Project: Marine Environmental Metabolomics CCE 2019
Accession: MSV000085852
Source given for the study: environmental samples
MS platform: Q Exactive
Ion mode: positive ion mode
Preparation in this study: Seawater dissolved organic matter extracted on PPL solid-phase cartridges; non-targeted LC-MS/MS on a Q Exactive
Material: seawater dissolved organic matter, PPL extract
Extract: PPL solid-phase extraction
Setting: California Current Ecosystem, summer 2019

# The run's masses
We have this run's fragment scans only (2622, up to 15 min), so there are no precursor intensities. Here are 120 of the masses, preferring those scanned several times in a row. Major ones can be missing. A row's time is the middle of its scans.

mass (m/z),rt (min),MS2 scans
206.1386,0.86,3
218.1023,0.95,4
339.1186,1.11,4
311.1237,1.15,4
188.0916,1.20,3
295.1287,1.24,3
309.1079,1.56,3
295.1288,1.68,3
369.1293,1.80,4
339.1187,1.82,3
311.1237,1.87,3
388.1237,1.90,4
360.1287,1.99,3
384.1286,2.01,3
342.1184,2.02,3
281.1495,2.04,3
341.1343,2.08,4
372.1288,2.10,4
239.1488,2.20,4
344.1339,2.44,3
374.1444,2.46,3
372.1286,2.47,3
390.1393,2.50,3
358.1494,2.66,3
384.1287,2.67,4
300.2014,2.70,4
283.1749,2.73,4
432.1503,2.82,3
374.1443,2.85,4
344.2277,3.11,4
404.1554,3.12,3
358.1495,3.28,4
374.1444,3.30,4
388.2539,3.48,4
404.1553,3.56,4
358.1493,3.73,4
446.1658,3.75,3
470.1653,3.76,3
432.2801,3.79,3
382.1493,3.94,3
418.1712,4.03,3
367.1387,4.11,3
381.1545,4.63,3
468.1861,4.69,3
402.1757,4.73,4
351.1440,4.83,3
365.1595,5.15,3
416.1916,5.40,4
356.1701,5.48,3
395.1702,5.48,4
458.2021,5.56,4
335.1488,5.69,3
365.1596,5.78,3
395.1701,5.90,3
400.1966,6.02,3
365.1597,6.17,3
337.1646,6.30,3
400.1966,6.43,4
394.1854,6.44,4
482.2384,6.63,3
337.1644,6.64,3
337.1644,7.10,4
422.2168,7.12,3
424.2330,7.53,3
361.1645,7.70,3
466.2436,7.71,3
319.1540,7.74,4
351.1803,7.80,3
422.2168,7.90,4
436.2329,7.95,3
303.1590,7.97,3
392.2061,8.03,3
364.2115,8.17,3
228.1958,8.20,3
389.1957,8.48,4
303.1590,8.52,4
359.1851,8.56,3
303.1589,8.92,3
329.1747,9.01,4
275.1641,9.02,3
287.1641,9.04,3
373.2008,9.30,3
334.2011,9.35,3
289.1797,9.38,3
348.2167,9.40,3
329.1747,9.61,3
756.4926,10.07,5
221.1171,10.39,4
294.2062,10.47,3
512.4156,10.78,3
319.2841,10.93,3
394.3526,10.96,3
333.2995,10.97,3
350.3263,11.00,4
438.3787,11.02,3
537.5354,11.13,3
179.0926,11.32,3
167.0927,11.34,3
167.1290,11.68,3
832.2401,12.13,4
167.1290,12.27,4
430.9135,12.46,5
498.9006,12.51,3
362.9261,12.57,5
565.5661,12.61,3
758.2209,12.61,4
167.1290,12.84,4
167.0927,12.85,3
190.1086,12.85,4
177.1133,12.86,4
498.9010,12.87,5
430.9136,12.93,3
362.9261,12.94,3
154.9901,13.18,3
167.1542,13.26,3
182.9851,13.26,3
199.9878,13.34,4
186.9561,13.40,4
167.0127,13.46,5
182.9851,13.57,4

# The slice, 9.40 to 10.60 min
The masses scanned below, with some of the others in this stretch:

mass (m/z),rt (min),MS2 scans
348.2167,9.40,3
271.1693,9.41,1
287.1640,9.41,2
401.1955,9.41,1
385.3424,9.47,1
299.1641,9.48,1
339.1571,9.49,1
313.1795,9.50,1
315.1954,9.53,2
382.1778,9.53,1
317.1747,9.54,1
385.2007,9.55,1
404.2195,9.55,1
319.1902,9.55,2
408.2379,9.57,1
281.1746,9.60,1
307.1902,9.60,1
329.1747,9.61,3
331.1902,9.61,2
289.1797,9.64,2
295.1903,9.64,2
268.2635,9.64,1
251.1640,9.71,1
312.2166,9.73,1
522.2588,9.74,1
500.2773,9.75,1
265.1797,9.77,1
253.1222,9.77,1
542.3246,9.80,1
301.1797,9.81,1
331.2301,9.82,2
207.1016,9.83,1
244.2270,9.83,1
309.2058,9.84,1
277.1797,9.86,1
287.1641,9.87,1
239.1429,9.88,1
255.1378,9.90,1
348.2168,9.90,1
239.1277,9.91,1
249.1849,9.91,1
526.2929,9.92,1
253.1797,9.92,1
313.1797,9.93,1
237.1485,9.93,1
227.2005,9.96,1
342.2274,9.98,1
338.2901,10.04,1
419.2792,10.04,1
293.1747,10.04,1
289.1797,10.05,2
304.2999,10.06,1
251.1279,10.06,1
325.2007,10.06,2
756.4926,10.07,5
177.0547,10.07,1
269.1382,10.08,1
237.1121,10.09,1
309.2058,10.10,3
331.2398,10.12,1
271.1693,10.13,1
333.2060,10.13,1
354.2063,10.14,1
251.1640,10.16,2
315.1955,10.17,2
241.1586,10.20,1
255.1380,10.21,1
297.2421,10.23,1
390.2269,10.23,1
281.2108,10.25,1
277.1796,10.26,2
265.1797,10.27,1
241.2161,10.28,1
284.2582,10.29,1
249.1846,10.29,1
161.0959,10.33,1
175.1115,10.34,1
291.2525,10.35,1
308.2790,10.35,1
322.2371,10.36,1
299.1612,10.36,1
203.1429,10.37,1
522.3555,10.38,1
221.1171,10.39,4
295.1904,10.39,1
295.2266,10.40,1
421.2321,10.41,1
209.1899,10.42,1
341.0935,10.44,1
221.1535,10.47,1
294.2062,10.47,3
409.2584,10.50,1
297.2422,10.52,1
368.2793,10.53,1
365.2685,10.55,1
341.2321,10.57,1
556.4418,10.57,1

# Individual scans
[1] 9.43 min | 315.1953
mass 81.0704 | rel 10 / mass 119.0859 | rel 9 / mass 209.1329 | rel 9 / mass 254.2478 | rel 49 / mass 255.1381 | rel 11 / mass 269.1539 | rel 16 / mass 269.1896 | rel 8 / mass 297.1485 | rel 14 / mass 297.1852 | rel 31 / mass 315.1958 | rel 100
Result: Ion formula C20H27O3+; adduct and structure open.
Peaks:
81.0704 C6H9+
119.0859 C9H11+
209.1329 C16H17+
255.1381 C17H19O2+ loss of C3H8O
269.1539 C18H21O2+ loss of C2H6O
297.1852 C20H25O2+ loss of H2O
315.1958 precursor

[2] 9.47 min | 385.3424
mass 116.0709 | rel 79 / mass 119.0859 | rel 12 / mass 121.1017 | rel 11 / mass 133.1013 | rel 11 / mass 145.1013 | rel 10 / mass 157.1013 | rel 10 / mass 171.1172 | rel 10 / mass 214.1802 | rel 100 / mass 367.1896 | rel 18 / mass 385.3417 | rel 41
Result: C22H45N2O3+; most likely C22H44N2O3 as [M+H]+. No structure assigned. A better scan would help confirm this.
Peaks:
116.0709 C5H10NO2+
119.0859 C9H11+
121.1017 C9H13+
133.1013 C10H13+
145.1013 C11H13+
171.1172 C13H15+
214.1802 C12H24NO2+
385.3417 precursor

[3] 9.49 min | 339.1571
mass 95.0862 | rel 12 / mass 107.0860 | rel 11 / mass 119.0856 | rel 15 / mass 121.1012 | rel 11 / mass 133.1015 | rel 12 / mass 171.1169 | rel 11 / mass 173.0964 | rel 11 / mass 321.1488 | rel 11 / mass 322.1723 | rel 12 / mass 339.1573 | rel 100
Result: Ion formula C19H24NaO4+; adduct and structure open. Another ion of the same compound would help confirm this.
Peaks:
95.0862 C7H11+
107.0860 C8H11+
119.0856 C9H11+
121.1012 C9H13+
133.1015 C10H13+
171.1169 C13H15+
339.1573 precursor

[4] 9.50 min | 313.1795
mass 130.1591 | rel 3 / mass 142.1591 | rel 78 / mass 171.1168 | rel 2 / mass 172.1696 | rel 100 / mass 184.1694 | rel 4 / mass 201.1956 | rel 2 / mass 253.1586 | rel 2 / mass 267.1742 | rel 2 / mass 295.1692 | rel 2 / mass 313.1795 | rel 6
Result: Ion formula probably C20H25O3+. Some main peaks are unassigned, so the spectrum may be mixed.

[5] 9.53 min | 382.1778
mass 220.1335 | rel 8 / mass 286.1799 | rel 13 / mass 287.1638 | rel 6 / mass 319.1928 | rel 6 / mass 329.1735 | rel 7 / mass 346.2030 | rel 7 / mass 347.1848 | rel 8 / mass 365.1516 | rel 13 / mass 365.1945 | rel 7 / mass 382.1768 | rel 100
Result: Ion formula probably C21H24N3O4+.
Peaks:
220.1335 C13H18NO2+
287.1638 C16H21N3O2+•
329.1735 C18H23N3O3+•
365.1516 C21H21N2O4+ loss of NH3
382.1768 precursor

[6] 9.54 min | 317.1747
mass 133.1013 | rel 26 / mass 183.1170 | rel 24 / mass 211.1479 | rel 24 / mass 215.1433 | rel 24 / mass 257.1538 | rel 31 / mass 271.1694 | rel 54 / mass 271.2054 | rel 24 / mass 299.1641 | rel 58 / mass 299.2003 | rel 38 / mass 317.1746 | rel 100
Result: C19H25O4+; most likely C19H24O4 as [M+H]+. No structure assigned.
Peaks:
133.1013 C10H13+
183.1170 C14H15+
211.1479 C16H19+
215.1433 C15H19O+
257.1538 C17H21O2+ loss of C2H4O2
271.1694 C18H23O2+ loss of CH2O2
317.1746 precursor

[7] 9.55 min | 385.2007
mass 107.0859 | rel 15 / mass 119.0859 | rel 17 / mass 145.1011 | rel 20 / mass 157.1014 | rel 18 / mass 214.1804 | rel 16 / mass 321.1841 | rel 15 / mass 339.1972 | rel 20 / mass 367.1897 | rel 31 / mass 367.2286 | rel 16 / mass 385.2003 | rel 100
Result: Ion formula C23H29O5+; adduct and structure open.
Peaks:
107.0859 C8H11+
119.0859 C9H11+
145.1011 C11H13+
339.1972 C22H27O3+ loss of CH2O2
385.2003 precursor

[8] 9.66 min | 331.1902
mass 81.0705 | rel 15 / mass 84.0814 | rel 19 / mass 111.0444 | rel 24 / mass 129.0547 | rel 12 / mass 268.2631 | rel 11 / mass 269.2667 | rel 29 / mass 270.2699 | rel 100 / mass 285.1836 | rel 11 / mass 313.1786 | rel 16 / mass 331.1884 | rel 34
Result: Fragments with one fitting formula: 129.0547 C6H9O3+, 111.0444 C6H7O2+, 84.0814 C5H10N+, 81.0705 C6H9+.

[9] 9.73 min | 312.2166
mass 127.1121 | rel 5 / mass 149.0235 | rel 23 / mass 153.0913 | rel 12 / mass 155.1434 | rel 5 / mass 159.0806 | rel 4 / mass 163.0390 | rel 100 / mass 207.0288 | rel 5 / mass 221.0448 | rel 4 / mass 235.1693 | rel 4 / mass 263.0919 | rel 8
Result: C17H30NO4+; most likely C17H26O4 as [M+NH4]+. No structure assigned.
Peaks:
127.1121 C8H15O+
149.0235 C8H5O3+
153.0913 C9H13O2+
155.1434 C10H19O+
163.0390 C9H7O3+

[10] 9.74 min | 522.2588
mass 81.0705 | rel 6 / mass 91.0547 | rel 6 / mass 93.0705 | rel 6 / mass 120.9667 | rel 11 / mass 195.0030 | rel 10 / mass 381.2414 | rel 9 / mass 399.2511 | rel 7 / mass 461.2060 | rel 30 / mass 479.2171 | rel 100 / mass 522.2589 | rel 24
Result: A weak lead: LPE 20:5, C25H42NO7P, [M+Na]+.
Peaks:
81.0705 C6H9+
91.0547 C7H7+
93.0705 C7H9+
195.0030 C3H9NaO6P+
479.2171 C23H37NaO7P+ loss of C2H5N
522.2589 precursor

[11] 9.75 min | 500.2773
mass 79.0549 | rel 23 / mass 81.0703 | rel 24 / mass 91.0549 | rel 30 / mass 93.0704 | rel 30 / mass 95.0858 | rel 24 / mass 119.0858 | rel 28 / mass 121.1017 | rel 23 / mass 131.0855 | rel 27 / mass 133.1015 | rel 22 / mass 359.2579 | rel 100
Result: Elutes with scan 10, and together they fit one molecule, C25H42NO7P, as [M+Na]+ there and [M+H]+ here. lysophosphatidylethanolamine; LPE 20:5; C25H42NO7P; [M+H]+.
Peaks:
79.0549 C6H7+
81.0703 C6H9+
91.0549 C7H7+
93.0704 C7H9+
95.0858 C7H11+
119.0858 C9H11+
121.1017 C9H13+
131.0855 C10H11+
133.1015 C10H13+

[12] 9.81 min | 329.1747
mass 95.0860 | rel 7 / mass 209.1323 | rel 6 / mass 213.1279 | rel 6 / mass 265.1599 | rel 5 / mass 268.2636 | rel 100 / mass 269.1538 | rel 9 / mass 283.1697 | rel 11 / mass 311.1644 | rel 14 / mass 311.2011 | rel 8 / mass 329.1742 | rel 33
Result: Ion formula C20H25O4+; adduct and structure open. Some main peaks are unassigned, so the spectrum may be mixed.

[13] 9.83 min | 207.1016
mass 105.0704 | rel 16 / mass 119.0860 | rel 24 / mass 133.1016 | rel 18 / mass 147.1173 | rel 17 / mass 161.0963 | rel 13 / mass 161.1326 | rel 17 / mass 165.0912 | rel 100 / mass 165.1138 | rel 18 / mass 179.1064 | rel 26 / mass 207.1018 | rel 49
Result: Ion formula C12H15O3+; adduct and structure open.
Peaks:
105.0704 C8H9+
119.0860 C9H11+ loss of C3H4O3
133.1016 C10H13+ loss of C2H2O3
161.0963 C11H13O+ loss of CH2O2
165.0912 C10H13O2+ loss of C2H2O
179.1064 C11H15O2+ loss of CO
207.1018 precursor

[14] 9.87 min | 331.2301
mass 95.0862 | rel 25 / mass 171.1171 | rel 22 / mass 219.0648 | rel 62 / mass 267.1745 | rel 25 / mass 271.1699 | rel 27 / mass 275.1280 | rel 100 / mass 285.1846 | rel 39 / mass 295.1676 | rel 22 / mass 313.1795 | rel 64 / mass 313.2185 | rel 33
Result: Fragments with one fitting formula: 95.0862 C7H11+.

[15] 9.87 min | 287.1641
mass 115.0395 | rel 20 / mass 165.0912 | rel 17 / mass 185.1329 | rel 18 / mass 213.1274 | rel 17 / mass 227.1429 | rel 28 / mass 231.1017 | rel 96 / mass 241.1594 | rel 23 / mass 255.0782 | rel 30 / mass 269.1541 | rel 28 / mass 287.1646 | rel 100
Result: Ion formula C18H23O3+; adduct and structure open.
Peaks:
115.0395 C5H7O3+
165.0912 C10H13O2+
185.1329 C14H17+
213.1274 C15H17O+ loss of C3H6O2
227.1429 C16H19O+ loss of C2H4O2
231.1017 C14H15O3+ loss of C4H8
241.1594 C17H21O+ loss of CH2O2
269.1541 C18H21O2+ loss of H2O
287.1646 precursor

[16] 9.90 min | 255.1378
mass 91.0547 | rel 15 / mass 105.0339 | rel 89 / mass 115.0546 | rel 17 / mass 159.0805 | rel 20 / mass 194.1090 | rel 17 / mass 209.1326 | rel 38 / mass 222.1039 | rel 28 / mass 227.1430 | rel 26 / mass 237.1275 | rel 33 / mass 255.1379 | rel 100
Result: Ion formula C17H19O2+; adduct and structure open.
Peaks:
91.0547 C7H7+
105.0339 C7H5O+
115.0546 C9H7+
159.0805 C11H11O+ loss of C6H8O
194.1090 C15H14+•
209.1326 C16H17+ loss of CH2O2
222.1039 C16H14O+•
227.1430 C16H19O+ loss of CO
237.1275 C17H17O+ loss of H2O
255.1379 precursor

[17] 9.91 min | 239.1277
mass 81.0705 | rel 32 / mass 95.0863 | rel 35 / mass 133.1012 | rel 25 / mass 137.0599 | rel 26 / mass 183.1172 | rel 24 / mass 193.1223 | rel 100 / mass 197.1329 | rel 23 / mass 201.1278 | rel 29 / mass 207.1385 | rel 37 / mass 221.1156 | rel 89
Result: C13H19O4+; most likely C13H18O4 as [M+H]+. No structure assigned.
Peaks:
81.0705 C6H9+
95.0863 C7H11+
133.1012 C10H13+
137.0599 C8H9O2+
193.1223 C12H17O2+ loss of CH2O2

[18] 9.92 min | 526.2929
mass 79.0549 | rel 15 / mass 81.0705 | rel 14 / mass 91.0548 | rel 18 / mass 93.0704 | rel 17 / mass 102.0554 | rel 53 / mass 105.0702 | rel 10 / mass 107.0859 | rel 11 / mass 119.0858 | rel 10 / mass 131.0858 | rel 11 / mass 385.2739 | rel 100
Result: Level 3: LPE 22:6 | C27H44NO7P | [M+H]+. The chain is known only by its carbons and double bonds.
Peaks:
79.0549 C6H7+
81.0705 C6H9+
91.0548 C7H7+
93.0704 C7H9+
102.0554 C4H8NO2+
105.0702 C8H9+
107.0859 C8H11+
119.0858 C9H11+
131.0858 C10H11+
385.2739 C25H37O3+

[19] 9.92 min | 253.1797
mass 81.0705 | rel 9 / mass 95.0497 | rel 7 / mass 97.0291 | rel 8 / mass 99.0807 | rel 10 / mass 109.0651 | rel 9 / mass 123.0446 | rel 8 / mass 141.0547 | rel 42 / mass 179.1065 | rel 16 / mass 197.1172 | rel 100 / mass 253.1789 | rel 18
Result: Ion formula C15H25O3+; adduct and structure open.
Peaks:
81.0705 C6H9+
95.0497 C6H7O+
97.0291 C5H5O2+
99.0807 C6H11O+
109.0651 C7H9O+
123.0446 C7H7O2+
141.0547 C7H9O3+
179.1065 C11H15O2+ loss of C4H10O
197.1172 C11H17O3+ loss of C4H8
253.1789 precursor

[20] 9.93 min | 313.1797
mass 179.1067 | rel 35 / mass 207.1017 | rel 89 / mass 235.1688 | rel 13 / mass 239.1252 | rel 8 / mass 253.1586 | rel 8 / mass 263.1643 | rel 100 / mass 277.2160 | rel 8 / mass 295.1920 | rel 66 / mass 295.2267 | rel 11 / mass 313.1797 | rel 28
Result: Ion formula C20H25O3+; adduct and structure open.
Peaks:
179.1067 C11H15O2+
207.1017 C12H15O3+
253.1586 C18H21O+ loss of C2H4O2
263.1643 C16H23O3+ loss of C4H2
313.1797 precursor

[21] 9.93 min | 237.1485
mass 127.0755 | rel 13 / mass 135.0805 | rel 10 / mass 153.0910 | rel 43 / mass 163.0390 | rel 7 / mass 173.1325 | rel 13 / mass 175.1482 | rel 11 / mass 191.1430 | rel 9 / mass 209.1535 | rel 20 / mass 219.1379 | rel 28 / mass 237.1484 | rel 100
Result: Ion formula C14H21O3+; adduct and structure open.
Peaks:
127.0755 C7H11O2+
135.0805 C9H11O+
153.0910 C9H13O2+ loss of C5H8O
173.1325 C13H17+ loss of CH2O2 + H2O
175.1482 C13H19+ loss of CH2O3
191.1430 C13H19O+ loss of CH2O2
209.1535 C13H21O2+ loss of CO
219.1379 C14H19O2+ loss of H2O
237.1484 precursor

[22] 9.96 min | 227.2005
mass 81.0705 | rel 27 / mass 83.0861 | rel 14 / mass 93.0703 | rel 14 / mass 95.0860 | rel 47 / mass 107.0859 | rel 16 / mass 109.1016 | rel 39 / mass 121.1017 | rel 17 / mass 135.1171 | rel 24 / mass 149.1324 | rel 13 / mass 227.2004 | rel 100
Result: C14H27O2+; most likely C14H26O2 as [M+H]+. No structure assigned.
Possible structures for C14H26O2 [M+H]+ (probability):
12% 14-hydroxytetradec-9-en-2-one, CC(=O)CCCCCCC=CCCCCO
88% none of these
Peaks:
81.0705 C6H9+
83.0861 C6H11+
93.0703 C7H9+
95.0860 C7H11+
107.0859 C8H11+
109.1016 C8H13+
121.1017 C9H13+
149.1324 C11H17+
227.2004 precursor

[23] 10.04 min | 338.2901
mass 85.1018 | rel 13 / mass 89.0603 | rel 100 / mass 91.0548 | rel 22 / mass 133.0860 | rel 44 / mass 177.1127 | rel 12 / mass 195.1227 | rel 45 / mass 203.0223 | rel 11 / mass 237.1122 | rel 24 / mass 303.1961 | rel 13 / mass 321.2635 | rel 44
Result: C17H40NO5+; most likely C17H36O5 as [M+NH4]+. No structure assigned. Likely class: Organooxygen compounds.
Possible structures for C17H36O5 [M+NH4]+ (probability):
18% 2-[2-[2-(2-nonoxyethoxy)ethoxy]ethoxy]ethanol, CCCCCCCCCOCCOCCOCCOCCO
82% none of these
Peaks:
85.1018 C6H13+
91.0548 C7H7+
195.1227 C8H19O5+

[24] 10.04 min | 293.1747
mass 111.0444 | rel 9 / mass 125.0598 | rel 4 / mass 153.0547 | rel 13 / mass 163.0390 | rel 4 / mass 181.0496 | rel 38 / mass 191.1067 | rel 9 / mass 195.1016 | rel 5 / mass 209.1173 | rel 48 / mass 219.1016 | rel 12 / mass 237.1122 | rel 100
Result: Ion formula C17H25O4+; adduct and structure open.
Peaks:
111.0444 C6H7O2+
153.0547 C8H9O3+
163.0390 C9H7O3+
181.0496 C9H9O4+
191.1067 C12H15O2+
195.1016 C11H15O3+ loss of C6H10O
209.1173 C12H17O3+ loss of C5H8O
219.1016 C13H15O3+ loss of C4H10O
237.1122 C13H17O4+ loss of C4H8

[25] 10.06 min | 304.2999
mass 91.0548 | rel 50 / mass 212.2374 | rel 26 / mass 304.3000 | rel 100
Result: Benzododecinium, CCCCCCCCCCCC[N+](C)(C)Cc1ccccc1 or a close isomer (C21H38N, [M]+).
Peaks:
91.0548 C7H7+
212.2374 C14H30N+ loss of C7H8
304.3000 precursor

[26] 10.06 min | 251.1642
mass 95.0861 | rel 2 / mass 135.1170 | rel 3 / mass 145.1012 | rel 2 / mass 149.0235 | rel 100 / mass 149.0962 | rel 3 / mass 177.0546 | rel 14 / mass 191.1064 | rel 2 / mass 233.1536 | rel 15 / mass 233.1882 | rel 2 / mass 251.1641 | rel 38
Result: C15H23O3+; most likely C15H22O3 as [M+H]+. No structure assigned. Some main peaks are unassigned, so the spectrum may be mixed.

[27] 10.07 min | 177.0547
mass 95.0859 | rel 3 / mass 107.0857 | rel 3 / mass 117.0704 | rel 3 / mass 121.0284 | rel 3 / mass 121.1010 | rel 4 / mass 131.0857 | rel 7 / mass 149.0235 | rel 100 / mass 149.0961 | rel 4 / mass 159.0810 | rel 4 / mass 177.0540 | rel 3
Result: [M+H-H2O]+ of C10H10O4; best candidate, uncertain: Monoethyl phthalate, CCOC(=O)c1ccccc1C(=O)O.
Possible structures for C10H10O4 [M+H-H2O]+ (probability):
64% Monoethyl phthalate, CCOC(=O)c1ccccc1C(=O)O
36% none of these
Peaks:
149.0235 C8H5O3+ loss of C2H4
177.0540 precursor

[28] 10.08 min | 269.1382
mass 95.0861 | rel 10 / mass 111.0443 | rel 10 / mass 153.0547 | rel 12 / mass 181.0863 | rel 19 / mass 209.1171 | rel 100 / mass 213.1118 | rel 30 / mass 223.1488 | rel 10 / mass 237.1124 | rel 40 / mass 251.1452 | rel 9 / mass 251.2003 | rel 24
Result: C14H21O5+; most likely C14H20O5 as [M+H]+. No structure assigned.
Peaks:
95.0861 C7H11+
111.0443 C6H7O2+
153.0547 C8H9O3+
181.0863 C10H13O3+ loss of C4H8O2
209.1171 C12H17O3+ loss of C2H4O2
237.1124 C13H17O4+ loss of CH4O

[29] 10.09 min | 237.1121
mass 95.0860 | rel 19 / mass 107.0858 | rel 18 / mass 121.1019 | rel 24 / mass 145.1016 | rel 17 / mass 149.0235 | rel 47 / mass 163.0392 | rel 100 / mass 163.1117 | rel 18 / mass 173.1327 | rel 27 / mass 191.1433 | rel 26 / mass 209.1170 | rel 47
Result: C13H17O4+; most likely C13H16O4 as [M+H]+. No structure assigned. Likely class: Benzene and substituted derivatives.
Possible structures for C13H16O4 [M+H]+ (probability):
16% Butyl methyl phthalate, CCCCOC(=O)c1ccccc1C(=O)OC
84% none of these
Peaks:
95.0860 C7H11+
107.0858 C8H11+
121.1019 C9H13+
145.1016 C11H13+ loss of C2H4O4
149.0235 C8H5O3+ loss of C5H12O
163.0392 C9H7O3+ loss of C4H10O
163.1117 C11H15O+ loss of C2H2O3
209.1170 C12H17O3+ loss of CO

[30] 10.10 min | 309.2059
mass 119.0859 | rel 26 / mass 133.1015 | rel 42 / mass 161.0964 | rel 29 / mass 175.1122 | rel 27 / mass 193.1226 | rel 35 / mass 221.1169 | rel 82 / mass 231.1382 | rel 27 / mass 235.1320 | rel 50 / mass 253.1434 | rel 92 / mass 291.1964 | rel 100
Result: Mass differences fit H2O to 291.1964, C4H8 to 253.1434. Fragments with one fitting formula: 133.1015 C10H13+, 119.0859 C9H11+.

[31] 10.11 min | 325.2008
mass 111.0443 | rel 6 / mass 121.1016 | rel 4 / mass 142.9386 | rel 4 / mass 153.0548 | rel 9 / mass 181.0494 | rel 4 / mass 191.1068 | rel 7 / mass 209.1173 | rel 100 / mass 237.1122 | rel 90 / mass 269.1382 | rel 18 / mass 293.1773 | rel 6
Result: C18H29O5+; most likely C18H28O5 as [M+H]+. No structure assigned.
Peaks:
111.0443 C6H7O2+
121.1016 C9H13+
153.0548 C8H9O3+
181.0494 C9H9O4+
191.1068 C12H15O2+
209.1173 C12H17O3+
237.1122 C13H17O4+ loss of C5H12O
269.1382 C14H21O5+ loss of C4H8

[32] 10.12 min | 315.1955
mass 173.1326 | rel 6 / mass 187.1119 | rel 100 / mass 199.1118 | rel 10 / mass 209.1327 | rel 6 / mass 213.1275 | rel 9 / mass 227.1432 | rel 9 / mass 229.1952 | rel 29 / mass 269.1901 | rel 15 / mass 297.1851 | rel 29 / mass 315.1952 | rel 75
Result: Ion formula C20H27O3+; adduct and structure open.
Peaks:
173.1326 C13H17+
187.1119 C13H15O+
199.1118 C14H15O+
209.1327 C16H17+
213.1275 C15H17O+
227.1432 C16H19O+ loss of C4H8O2
229.1952 C17H25+ loss of C3H2O3
269.1901 C19H25O+ loss of CH2O2
297.1851 C20H25O2+ loss of H2O
315.1952 precursor

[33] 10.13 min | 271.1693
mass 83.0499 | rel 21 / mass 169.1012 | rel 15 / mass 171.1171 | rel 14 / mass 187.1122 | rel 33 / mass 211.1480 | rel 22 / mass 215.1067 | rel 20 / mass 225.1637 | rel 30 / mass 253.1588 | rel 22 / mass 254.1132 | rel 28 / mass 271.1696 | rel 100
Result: Ion formula C18H23O2+; adduct and structure open.
Peaks:
83.0499 C5H7O+
169.1012 C13H13+
171.1171 C13H15+
187.1122 C13H15O+ loss of C5H8O
211.1480 C16H19+ loss of C2H4O2
215.1067 C14H15O2+ loss of C4H8
225.1637 C17H21+ loss of CH2O2
253.1588 C18H21O+ loss of H2O
271.1696 precursor

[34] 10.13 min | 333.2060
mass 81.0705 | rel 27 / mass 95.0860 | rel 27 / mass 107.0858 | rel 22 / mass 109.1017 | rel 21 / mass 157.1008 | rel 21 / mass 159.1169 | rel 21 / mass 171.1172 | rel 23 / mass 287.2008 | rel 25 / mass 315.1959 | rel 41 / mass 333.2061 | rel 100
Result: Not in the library, but it fragments like 3,8,12,16-tetramethyl-7,18-dioxatricyclo[13.3.0.06,8]octadeca-2,11,15-trien-17-one (CC1=CCCC2(C)OC2CCC(C)=CC2OC(=O)C(C)=C2CC1) offset by +15.9949 = +O. 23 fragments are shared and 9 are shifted. Ion C20H29O4+, neutral C20H28O4. The link is tentative.
Peaks:
81.0705 C6H9+
95.0860 C7H11+
107.0858 C8H11+
109.1017 C8H13+
159.1169 C12H15+
171.1172 C13H15+
287.2008 C19H27O2+ loss of CH2O2
315.1959 C20H27O3+ loss of H2O
333.2061 precursor

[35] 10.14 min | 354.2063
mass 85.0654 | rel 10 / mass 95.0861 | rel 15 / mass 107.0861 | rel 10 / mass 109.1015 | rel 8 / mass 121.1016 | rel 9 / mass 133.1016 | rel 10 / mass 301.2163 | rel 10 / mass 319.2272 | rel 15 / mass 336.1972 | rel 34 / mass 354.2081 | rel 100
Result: Ion formula C22H28NO3+; adduct and structure open.
Peaks:
85.0654 C5H9O+
95.0861 C7H11+
107.0861 C8H11+
109.1015 C8H13+
121.1016 C9H13+
133.1016 C10H13+
336.1972 C22H26NO2+ loss of H2O
354.2081 precursor

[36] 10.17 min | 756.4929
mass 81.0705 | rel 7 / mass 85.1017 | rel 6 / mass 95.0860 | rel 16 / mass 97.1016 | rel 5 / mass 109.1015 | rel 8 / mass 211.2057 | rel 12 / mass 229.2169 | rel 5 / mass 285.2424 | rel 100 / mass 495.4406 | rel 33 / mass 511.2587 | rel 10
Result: Fragments are those of a sulfoquinovosyldiacylglycerol. Mass fits SQDG 14:0_14:0, C37H70O12S, as [M+NH4]+.
Peaks:
81.0705 C6H9+
85.1017 C6H13+
95.0860 C7H11+
97.1016 C7H13+
109.1015 C8H13+
211.2057 C14H27O+
229.2169 C14H29O2+
285.2424 C17H33O3+
511.2587 C23H43O10S+

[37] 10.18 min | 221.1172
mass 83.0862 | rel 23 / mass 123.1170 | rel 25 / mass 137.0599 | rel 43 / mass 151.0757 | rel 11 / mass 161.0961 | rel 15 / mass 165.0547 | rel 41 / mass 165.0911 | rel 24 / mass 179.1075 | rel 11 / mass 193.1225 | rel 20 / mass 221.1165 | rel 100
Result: Ion formula C13H17O3+; adduct and structure open. A better scan would help confirm this.
Peaks:
83.0862 C6H11+
123.1170 C9H15+ loss of C4H2O3
137.0599 C8H9O2+ loss of C5H8O
151.0757 C9H11O2+ loss of C4H6O
161.0961 C11H13O+ loss of C2H4O2
165.0547 C9H9O3+ loss of C4H8
165.0911 C10H13O2+ loss of C3H4O
179.1075 C11H15O2+ loss of C2H2O
193.1225 C12H17O2+ loss of CO
221.1165 precursor

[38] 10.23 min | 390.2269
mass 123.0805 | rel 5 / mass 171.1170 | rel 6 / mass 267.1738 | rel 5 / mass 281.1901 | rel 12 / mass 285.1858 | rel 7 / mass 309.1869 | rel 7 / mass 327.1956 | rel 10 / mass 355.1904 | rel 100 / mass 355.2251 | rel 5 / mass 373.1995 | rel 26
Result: C22H32NO5+; most likely C22H28O5 as [M+NH4]+. No structure assigned.
Peaks:
123.0805 C8H11O+
171.1170 C13H15+
281.1901 C20H25O+
285.1858 C19H25O2+
309.1869 C21H25O2+
327.1956 C21H27O3+ loss of CH5NO2
355.1904 C22H27O4+ loss of H2O + NH3

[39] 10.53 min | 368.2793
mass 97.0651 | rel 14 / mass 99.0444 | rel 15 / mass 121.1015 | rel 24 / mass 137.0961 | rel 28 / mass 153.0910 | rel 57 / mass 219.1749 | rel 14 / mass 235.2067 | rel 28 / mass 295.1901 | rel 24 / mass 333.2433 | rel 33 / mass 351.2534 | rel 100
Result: Ion formula C21H38NO4+; adduct and structure open.
Peaks:
97.0651 C6H9O+
99.0444 C5H7O2+
121.1015 C9H13+
137.0961 C9H13O+
153.0910 C9H13O2+
219.1749 C15H23O+
235.2067 C16H27O+
333.2433 C21H33O3+ loss of H2O + NH3
351.2534 C21H35O4+ loss of NH3

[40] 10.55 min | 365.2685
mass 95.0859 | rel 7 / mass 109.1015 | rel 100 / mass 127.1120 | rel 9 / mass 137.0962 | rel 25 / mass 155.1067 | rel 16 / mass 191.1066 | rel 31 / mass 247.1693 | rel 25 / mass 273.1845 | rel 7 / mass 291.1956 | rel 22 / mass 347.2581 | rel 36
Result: Ion formula C22H37O4+; adduct and structure open.
Peaks:
95.0859 C7H11+
109.1015 C8H13+
127.1120 C8H15O+
137.0962 C9H13O+
155.1067 C9H15O2+
191.1066 C12H15O2+
247.1693 C16H23O2+
291.1956 C18H27O3+ loss of C4H10O
347.2581 C22H35O3+ loss of H2O

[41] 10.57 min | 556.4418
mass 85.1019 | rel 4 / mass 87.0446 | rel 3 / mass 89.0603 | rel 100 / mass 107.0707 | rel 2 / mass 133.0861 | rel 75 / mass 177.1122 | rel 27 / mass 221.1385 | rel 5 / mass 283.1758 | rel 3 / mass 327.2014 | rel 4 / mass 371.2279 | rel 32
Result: Likely Octaethylene glycol monododecyl ether, CCCCCCCCCCCCOCCOCCOCCOCCOCCOCCOCCOCCO or a close isomer (C28H58O9, [M+NH4]+).
Peaks:
89.0603 C4H9O2+
133.0861 C6H13O3+
177.1122 C8H17O4+
221.1385 C10H21O5+
371.2279 C16H35O9+

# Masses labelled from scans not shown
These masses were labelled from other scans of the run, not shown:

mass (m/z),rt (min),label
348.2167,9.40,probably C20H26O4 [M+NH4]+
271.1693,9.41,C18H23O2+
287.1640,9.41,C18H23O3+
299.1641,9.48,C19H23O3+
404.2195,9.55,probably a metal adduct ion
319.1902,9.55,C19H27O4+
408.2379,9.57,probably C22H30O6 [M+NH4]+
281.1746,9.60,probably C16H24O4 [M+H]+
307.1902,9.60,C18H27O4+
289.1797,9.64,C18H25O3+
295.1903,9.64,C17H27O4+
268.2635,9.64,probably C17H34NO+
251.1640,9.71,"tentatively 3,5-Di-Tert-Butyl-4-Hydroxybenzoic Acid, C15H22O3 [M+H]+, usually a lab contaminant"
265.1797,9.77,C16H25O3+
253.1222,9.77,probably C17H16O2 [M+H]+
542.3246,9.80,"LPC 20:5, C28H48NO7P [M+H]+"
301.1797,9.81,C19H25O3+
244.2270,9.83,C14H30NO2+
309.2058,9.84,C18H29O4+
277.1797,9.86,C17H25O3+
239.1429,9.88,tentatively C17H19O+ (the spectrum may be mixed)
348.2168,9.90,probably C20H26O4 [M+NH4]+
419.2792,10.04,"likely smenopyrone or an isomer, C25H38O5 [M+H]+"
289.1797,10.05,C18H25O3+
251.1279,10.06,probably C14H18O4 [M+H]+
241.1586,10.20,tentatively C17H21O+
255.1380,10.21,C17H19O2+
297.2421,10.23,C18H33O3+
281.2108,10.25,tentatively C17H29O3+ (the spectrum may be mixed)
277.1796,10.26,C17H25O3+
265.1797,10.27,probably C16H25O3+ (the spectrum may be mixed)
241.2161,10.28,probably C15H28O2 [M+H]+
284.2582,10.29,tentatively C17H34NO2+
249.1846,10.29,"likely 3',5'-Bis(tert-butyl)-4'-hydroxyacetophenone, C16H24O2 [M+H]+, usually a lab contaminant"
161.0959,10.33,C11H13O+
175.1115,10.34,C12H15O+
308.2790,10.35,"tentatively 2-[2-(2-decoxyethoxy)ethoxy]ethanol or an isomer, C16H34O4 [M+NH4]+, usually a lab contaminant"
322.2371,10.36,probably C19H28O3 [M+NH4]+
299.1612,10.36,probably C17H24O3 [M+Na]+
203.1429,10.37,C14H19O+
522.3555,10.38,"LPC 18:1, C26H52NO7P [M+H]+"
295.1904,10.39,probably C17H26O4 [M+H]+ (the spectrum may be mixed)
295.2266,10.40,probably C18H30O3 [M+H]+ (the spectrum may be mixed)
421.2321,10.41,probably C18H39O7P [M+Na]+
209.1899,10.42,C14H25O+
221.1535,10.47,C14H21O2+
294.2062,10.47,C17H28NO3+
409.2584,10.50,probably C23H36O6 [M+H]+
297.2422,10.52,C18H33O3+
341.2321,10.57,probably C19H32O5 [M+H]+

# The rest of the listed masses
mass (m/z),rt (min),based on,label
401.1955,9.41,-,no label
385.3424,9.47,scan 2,probably C22H44N2O3 [M+H]+
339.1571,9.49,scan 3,probably C19H24NaO4+
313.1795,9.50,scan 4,tentatively C20H25O3+ (the spectrum may be mixed)
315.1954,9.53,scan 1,C20H27O3+
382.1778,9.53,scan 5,tentatively C21H24N3O4+
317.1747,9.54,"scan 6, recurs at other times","probably C19H24O4 [M+H]+ (perhaps background, or a peak's tail)"
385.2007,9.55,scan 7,C23H29O5+
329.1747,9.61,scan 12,probably C20H25O4+ (the spectrum may be mixed)
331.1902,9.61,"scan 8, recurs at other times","no label (perhaps background, or a peak's tail)"
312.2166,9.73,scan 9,probably C17H26O4 [M+NH4]+
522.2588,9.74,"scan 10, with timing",probably [M+Na]+ of the molecule that gives 500.2773 (LPE 20:5)
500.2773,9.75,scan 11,"LPE 20:5, C25H42NO7P [M+H]+"
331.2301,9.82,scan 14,no label
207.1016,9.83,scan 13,C12H15O3+
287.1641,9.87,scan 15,C18H23O3+
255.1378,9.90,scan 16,C17H19O2+
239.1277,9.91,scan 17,probably C13H18O4 [M+H]+
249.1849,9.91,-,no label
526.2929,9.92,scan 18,"LPE 22:6, C27H44NO7P [M+H]+"
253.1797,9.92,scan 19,C15H25O3+
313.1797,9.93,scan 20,C20H25O3+
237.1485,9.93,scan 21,C14H21O3+
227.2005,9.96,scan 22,probably C14H26O2 [M+H]+
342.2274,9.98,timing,probably [M+NH4]+ of the molecule that gives 325.2007 (C18H28O5)
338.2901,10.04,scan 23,probably C17H36O5 [M+NH4]+
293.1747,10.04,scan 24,C17H25O4+
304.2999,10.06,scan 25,"Benzododecinium or an isomer, C21H38N [M]+, usually a lab contaminant"
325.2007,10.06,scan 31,probably C18H28O5 [M+H]+
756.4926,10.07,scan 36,"SQDG 14:0_14:0, C37H70O12S [M+NH4]+"
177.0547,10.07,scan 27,"tentatively Monoethyl phthalate, C10H10O4 [M+H-H2O]+, usually a lab contaminant"
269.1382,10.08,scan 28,probably C14H20O5 [M+H]+
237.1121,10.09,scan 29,probably C13H16O4 [M+H]+
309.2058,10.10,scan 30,no label
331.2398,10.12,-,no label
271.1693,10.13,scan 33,C18H23O2+
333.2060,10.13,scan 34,C20H29O4+
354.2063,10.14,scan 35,C22H28NO3+
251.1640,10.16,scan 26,probably C15H22O3 [M+H]+ (the spectrum may be mixed)
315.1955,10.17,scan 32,C20H27O3+
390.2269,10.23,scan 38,probably C22H28O5 [M+NH4]+
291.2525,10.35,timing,"probably [M+H]+ of the molecule that gives 308.2790 (tentatively 2-[2-(2-decoxyethoxy)ethoxy]ethanol or an isomer), usually a lab contaminant"
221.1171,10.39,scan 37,probably C13H17O3+
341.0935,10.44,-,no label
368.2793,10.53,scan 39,C21H38NO4+
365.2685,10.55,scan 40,C22H37O4+
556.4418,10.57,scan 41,"likely Octaethylene glycol monododecyl ether or an isomer, C28H58O9 [M+NH4]+, usually a lab contaminant"

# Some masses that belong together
- At 9.75 min, 2 masses probably come from one molecule, LPE 20:5 (C25H42NO7P): 500.2773 [M+H]+ and 522.2588 [M+Na]+.
- At 10.06 min, 2 masses probably come from one molecule, C18H28O5: 325.2007 [M+H]+ and 342.2274 [M+NH4]+.
- At 10.35 min, 2 masses probably come from one molecule, tentatively 2-[2-(2-decoxyethoxy)ethoxy]ethanol or an isomer (C16H34O4), usually a lab contaminant: 308.2790 [M+NH4]+ and 291.2525 [M+H]+.